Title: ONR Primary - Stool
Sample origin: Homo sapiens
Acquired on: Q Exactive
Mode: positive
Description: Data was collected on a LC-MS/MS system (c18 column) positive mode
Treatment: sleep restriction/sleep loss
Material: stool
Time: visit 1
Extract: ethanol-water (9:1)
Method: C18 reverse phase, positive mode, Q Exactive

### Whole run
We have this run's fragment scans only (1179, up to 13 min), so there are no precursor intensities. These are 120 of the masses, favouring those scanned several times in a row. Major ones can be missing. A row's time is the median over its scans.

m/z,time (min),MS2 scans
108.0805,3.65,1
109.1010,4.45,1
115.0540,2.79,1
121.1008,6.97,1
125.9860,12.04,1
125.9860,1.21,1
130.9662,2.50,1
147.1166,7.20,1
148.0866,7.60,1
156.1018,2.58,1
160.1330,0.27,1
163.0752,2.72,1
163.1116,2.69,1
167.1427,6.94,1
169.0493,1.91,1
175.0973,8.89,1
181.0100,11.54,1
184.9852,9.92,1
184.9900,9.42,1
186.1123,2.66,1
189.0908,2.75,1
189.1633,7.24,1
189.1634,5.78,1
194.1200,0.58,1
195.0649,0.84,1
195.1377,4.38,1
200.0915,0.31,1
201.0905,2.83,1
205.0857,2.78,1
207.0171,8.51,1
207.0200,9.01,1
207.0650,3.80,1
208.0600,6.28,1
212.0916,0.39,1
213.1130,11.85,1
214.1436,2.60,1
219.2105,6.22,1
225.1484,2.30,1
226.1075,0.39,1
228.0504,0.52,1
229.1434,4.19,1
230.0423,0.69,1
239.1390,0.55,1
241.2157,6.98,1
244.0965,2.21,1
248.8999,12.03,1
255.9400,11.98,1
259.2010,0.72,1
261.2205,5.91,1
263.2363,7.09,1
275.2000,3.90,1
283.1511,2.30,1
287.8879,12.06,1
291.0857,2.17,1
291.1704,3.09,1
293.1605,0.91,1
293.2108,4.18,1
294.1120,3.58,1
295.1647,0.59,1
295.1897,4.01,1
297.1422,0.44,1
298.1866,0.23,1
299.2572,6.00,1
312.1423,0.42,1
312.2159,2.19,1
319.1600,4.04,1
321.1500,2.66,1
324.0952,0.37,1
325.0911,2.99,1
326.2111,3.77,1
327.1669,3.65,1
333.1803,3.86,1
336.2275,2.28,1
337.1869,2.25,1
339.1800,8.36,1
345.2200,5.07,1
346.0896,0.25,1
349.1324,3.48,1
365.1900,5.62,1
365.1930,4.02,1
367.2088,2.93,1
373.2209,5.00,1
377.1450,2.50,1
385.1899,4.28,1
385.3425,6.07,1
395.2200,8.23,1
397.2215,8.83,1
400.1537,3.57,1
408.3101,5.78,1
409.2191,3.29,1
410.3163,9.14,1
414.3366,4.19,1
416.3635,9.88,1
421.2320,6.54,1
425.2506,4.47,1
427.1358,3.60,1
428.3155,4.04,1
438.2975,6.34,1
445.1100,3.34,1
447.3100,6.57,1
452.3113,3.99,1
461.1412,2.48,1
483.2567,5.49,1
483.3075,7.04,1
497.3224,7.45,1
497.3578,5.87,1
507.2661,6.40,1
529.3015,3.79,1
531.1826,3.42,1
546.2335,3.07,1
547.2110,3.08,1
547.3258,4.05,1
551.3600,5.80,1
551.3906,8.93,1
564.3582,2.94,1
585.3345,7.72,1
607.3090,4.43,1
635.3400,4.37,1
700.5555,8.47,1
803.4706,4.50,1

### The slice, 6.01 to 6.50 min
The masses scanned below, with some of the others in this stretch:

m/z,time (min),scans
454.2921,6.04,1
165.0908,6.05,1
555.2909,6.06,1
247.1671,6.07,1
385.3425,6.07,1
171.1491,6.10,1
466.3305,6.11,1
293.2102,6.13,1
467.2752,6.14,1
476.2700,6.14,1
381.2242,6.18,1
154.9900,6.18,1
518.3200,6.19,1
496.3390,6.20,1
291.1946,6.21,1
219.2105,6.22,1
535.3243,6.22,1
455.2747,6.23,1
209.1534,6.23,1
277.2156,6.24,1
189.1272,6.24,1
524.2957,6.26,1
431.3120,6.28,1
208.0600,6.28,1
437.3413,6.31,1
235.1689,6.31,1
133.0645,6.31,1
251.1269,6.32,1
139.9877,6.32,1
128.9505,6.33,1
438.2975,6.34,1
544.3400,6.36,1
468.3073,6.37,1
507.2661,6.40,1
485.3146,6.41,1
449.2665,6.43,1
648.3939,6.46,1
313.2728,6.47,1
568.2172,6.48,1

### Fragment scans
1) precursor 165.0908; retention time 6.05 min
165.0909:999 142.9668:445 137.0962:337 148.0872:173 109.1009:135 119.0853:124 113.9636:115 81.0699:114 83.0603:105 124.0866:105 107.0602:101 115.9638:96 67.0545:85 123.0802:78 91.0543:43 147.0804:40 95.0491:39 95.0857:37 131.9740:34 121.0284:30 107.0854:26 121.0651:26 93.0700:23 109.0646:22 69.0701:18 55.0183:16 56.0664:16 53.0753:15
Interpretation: Losses from the precursor: CO to 137.0962, C2H2O to 123.0802, CH2O2 to 119.0853. Peaks explained: 137.0962 C9H13O+, 109.1009 C8H13+. Ion C10H13O2+, likely [M+H]+ of C10H12O2; structure open.

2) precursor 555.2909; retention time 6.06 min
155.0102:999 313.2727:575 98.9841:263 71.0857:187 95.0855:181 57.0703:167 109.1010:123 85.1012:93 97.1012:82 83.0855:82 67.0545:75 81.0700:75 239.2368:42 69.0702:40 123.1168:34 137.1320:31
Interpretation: Likely the lipid LPI 16:0 (C25H49O12P, [M+H-H2O]+). Estimated probability 0.82.

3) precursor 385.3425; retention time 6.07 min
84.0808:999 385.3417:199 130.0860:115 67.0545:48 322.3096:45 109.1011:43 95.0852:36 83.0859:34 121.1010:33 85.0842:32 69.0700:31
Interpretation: Ion C22H45N2O3+, likely [M+H]+ of C22H44N2O3; structure open. Estimated probability 0.95.
Structure candidates for C22H44N2O3 [M+H]+, most likely first:
  2-amino-6-(hexadecanoylamino)hexanoic acid, CCCCCCCCCCCCCCCC(=O)NCCCCC(N)C(=O)O 18%
  Lys-C16:0, CCCCCCCCCCCCCCCC(=O)NC(CCCCN)C(=O)O 12%
  not listed 70%

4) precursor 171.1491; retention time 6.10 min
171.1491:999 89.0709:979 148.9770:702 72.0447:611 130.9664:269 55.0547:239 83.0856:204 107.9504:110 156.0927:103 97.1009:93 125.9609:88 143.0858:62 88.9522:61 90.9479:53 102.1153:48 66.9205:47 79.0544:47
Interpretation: [M+H]+ of C9H18N2O; best candidate, uncertain: 3-Cyclohexyl-1,1-dimethylurea, CN(C)C(=O)NC1CCCCC1. Estimated probability 0.58.
Structure candidates for C9H18N2O [M+H]+, most likely first:
  3-Cyclohexyl-1,1-dimethylurea, CN(C)C(=O)NC1CCCCC1 58%
  not listed 42%

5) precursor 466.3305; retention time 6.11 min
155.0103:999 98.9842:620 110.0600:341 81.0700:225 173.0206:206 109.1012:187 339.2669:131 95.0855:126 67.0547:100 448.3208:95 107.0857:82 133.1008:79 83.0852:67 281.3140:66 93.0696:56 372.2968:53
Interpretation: Fragments with one fitting formula: 110.0600 C6H8NO+, 109.1012 C8H13+, 95.0855 C7H11+, 81.0700 C6H9+, 67.0547 C5H7+. No formula scored well. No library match.

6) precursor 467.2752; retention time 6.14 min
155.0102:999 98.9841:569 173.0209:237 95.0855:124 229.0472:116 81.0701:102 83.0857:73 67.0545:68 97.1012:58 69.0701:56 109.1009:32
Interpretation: Assigned ions: 173.0209 C3H10O6P+, 155.0102 C3H8O5P+, 98.9841 H4O4P+. Ion formula C22H44O8P+; adduct and structure open. Estimated probability 0.99.

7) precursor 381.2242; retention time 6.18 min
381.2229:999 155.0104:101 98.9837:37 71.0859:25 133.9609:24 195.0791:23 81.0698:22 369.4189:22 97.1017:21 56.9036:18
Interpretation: Ion C19H34NaO6+, likely [M+Na]+ of C19H34O6; structure open. This ion alone may not settle the call. Estimated probability 0.86.

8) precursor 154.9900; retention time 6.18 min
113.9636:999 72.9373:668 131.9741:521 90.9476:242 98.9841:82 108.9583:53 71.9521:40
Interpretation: Reads as inorganic or metal-containing ion. Estimated probability 0.80.

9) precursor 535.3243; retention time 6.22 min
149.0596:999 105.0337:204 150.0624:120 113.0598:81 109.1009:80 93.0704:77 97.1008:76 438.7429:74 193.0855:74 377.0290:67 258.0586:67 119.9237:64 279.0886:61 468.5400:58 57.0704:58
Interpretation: Fragments with one fitting formula: 113.0598 C6H9O2+, 109.1009 C8H13+, 97.1008 C7H13+, 93.0704 C7H9+, 57.0704 C4H9+. No formula scored well. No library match.

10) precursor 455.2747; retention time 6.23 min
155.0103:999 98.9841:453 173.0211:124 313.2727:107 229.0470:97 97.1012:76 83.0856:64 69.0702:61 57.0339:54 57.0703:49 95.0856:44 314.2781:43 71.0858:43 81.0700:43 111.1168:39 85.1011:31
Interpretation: Assigned ions: 155.0103 C3H8O5P+, 98.9841 H4O4P+. Tentatively the lipid LPG O-15:1 (C21H43O8P, [M+H]+). Estimated probability 0.51.

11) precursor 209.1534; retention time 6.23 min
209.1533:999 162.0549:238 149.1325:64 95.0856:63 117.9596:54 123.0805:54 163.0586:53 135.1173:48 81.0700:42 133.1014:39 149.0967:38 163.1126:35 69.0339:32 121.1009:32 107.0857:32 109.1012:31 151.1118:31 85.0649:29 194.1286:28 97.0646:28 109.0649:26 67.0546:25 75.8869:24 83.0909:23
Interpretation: Losses from the precursor: C2H6O to 163.1126, C2H4O2 to 149.1325. Assigned ions: 149.1325 C11H17+, 135.1173 C10H15+, 123.0805 C8H11O+, 95.0856 C7H11+. Ion formula C13H21O2+; adduct and structure open. Estimated probability 0.94.
Structure candidates for C13H20O2 [M+H]+, most likely first:
  CC(=O)C=CC12OC1(C)CCCC2(C)C 36%
  hydroxy-beta-ionone, CC(=O)C=CC1=C(C)CC(O)CC1(C)C 9%
  methyl 9-methylspiro[4.5]dec-7-ene-10-carboxylate, COC(=O)C1C(C)C=CCC12CCCC2 5%
  not listed 50%

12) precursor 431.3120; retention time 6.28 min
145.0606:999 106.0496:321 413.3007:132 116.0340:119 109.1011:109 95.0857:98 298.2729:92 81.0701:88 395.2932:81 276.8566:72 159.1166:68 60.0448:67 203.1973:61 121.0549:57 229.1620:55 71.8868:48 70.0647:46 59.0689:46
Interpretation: Ion C22H43N2O6+, likely [M+H]+ of C22H42N2O6; structure open. Estimated probability 0.94.

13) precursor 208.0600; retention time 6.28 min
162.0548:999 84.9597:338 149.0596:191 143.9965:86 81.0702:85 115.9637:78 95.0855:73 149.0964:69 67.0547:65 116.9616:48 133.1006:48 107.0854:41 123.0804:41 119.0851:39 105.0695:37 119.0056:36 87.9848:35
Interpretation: Losses from the precursor: CH2O2 to 162.0548. Fragment formulas: 162.0548 C9H8NO2+, 149.0596 C9H9O2+, 67.0547 C5H7+. Ion C10H10NO4+, likely [M+H]+ of C10H9NO4; structure open. Estimated probability 0.83.

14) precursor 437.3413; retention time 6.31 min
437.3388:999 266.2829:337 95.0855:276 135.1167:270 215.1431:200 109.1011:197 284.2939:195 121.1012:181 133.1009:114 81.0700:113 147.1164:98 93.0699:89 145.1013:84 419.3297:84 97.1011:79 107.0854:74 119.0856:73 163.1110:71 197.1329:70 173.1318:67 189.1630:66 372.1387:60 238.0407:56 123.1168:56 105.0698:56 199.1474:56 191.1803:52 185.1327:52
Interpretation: Ion formula C30H45O2+; adduct and structure open. Estimated probability 0.98.

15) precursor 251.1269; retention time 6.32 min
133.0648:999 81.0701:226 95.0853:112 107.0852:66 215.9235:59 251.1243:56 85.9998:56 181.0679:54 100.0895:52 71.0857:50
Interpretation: Assigned product ions: 133.0648 C9H9O+, 107.0852 C8H11+, 95.0853 C7H11+, 81.0701 C6H9+. Ion C14H19O4+, likely [M+H]+ of C14H18O4; structure open. Estimated probability 0.77.

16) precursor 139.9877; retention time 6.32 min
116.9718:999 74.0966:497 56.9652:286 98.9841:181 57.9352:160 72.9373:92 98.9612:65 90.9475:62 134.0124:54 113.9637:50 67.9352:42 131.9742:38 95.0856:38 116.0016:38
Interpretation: Reads as inorganic or metal-containing ion. This scan alone may not settle the call. Estimated probability 0.78.

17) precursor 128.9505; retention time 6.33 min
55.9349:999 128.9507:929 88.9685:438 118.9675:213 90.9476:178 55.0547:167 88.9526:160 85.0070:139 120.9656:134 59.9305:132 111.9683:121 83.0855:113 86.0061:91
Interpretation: Reads as inorganic or metal-containing ion. Estimated probability 0.80.

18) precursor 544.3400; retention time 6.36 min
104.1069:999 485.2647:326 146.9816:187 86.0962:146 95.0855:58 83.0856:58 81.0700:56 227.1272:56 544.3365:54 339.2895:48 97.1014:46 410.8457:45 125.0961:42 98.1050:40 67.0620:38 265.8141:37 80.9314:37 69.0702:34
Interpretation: Fragments with one fitting formula: 104.1069 C5H14NO+, 95.0855 C7H11+, 86.0962 C5H12N+, 83.0856 C6H11+, 81.0700 C6H9+. Possible markers: 104.1069 (choline). No formula scored well. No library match.

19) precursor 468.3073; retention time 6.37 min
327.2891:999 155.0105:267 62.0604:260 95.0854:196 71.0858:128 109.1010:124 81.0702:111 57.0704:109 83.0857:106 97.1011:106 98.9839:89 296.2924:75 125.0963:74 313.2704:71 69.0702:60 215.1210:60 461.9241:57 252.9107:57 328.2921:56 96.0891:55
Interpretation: Fragments: 327.2891 C20H39O3+, 155.0105 C3H8O5P+, 95.0854 C7H11+, 62.0604 C2H8NO+. Lipid: LPE 17:0 (C22H46NO7P, [M+H]+).

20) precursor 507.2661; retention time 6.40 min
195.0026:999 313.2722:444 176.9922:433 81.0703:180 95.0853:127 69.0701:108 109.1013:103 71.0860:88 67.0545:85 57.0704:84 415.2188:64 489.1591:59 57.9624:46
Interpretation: Likely the lipid LPG 16:0 (C22H45O9P, [M+Na]+). Estimated probability 0.89.

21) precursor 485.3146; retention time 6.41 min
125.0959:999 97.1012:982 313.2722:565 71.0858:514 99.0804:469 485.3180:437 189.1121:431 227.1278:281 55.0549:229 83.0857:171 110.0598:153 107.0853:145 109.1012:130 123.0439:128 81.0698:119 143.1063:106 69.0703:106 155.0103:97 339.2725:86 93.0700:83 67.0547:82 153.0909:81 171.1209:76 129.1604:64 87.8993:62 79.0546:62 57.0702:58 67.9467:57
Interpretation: Fragments with one fitting formula: 125.0959 C8H13O+, 99.0804 C6H11O+, 97.1012 C7H13+, 83.0857 C6H11+, 71.0858 C5H11+. No formula scored well. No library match.

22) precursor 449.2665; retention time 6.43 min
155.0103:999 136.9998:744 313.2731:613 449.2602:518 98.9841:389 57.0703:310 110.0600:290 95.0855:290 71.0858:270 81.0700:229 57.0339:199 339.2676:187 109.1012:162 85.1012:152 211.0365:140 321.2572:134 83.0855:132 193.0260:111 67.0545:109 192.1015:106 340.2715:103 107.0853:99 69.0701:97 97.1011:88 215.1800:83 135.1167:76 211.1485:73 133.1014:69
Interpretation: Fragments with one fitting formula: 110.0600 C6H8NO+, 95.0855 C7H11+, 81.0700 C6H9+, 71.0858 C5H11+, 57.0703 C4H9+. No formula scored well. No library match.

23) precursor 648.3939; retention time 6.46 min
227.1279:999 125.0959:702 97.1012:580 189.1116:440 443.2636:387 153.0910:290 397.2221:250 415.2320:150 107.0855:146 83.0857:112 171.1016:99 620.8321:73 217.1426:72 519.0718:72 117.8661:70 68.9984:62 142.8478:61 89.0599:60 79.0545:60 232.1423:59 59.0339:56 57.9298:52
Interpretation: Ion C32H58NO12+, likely [M+NH4]+ of C32H54O12; structure open. Estimated probability 0.89.

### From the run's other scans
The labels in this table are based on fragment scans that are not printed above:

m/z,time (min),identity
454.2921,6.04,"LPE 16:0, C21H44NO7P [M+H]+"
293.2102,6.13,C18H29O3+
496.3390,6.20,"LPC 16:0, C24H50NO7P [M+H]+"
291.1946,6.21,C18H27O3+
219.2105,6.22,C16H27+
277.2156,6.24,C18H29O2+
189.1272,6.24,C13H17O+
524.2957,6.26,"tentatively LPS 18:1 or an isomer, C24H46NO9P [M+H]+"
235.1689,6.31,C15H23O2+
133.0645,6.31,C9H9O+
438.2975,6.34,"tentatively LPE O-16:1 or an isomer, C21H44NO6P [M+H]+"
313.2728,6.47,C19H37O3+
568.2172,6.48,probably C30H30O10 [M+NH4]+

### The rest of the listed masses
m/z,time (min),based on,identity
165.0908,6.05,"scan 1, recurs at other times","probably C10H12O2 [M+H]+ (perhaps background, or a peak's tail)"
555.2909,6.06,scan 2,"likely LPI 16:0, C25H49O12P [M+H-H2O]+"
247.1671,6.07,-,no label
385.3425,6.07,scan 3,probably C22H44N2O3 [M+H]+
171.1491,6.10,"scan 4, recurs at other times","tentatively 3-Cyclohexyl-1,1-dimethylurea, C9H18N2O [M+H]+ (perhaps background, or a peak's tail)"
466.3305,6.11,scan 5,no label
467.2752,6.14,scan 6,C22H44O8P+
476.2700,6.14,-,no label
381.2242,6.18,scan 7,probably C19H34O6 [M+Na]+
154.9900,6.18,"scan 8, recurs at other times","probably an inorganic or metal-containing ion (perhaps background, or a peak's tail)"
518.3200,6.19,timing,probably [M+Na]+ of the molecule that gives 496.3390 (LPC 16:0)
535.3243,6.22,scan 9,no label
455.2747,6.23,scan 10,"tentatively LPG O-15:1, C21H43O8P [M+H]+"
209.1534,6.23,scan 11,C13H21O2+
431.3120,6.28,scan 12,probably C22H42N2O6 [M+H]+
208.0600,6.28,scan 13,probably C10H9NO4 [M+H]+
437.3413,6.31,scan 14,C30H45O2+
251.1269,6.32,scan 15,probably C14H18O4 [M+H]+
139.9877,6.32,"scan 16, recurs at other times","probably an inorganic or metal-containing ion (perhaps background, or a peak's tail)"
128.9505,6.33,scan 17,probably an inorganic or metal-containing ion
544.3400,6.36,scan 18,no label
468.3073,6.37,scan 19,"LPE 17:0, C22H46NO7P [M+H]+"
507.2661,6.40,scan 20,"likely LPG 16:0, C22H45O9P [M+Na]+"
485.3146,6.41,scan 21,no label
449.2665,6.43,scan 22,no label
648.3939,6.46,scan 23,probably C32H54O12 [M+NH4]+

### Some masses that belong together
- At 6.20 min, 2 masses probably come from one molecule, LPC 16:0 (C24H50NO7P): 496.3390 [M+H]+ and 518.3200 [M+Na]+.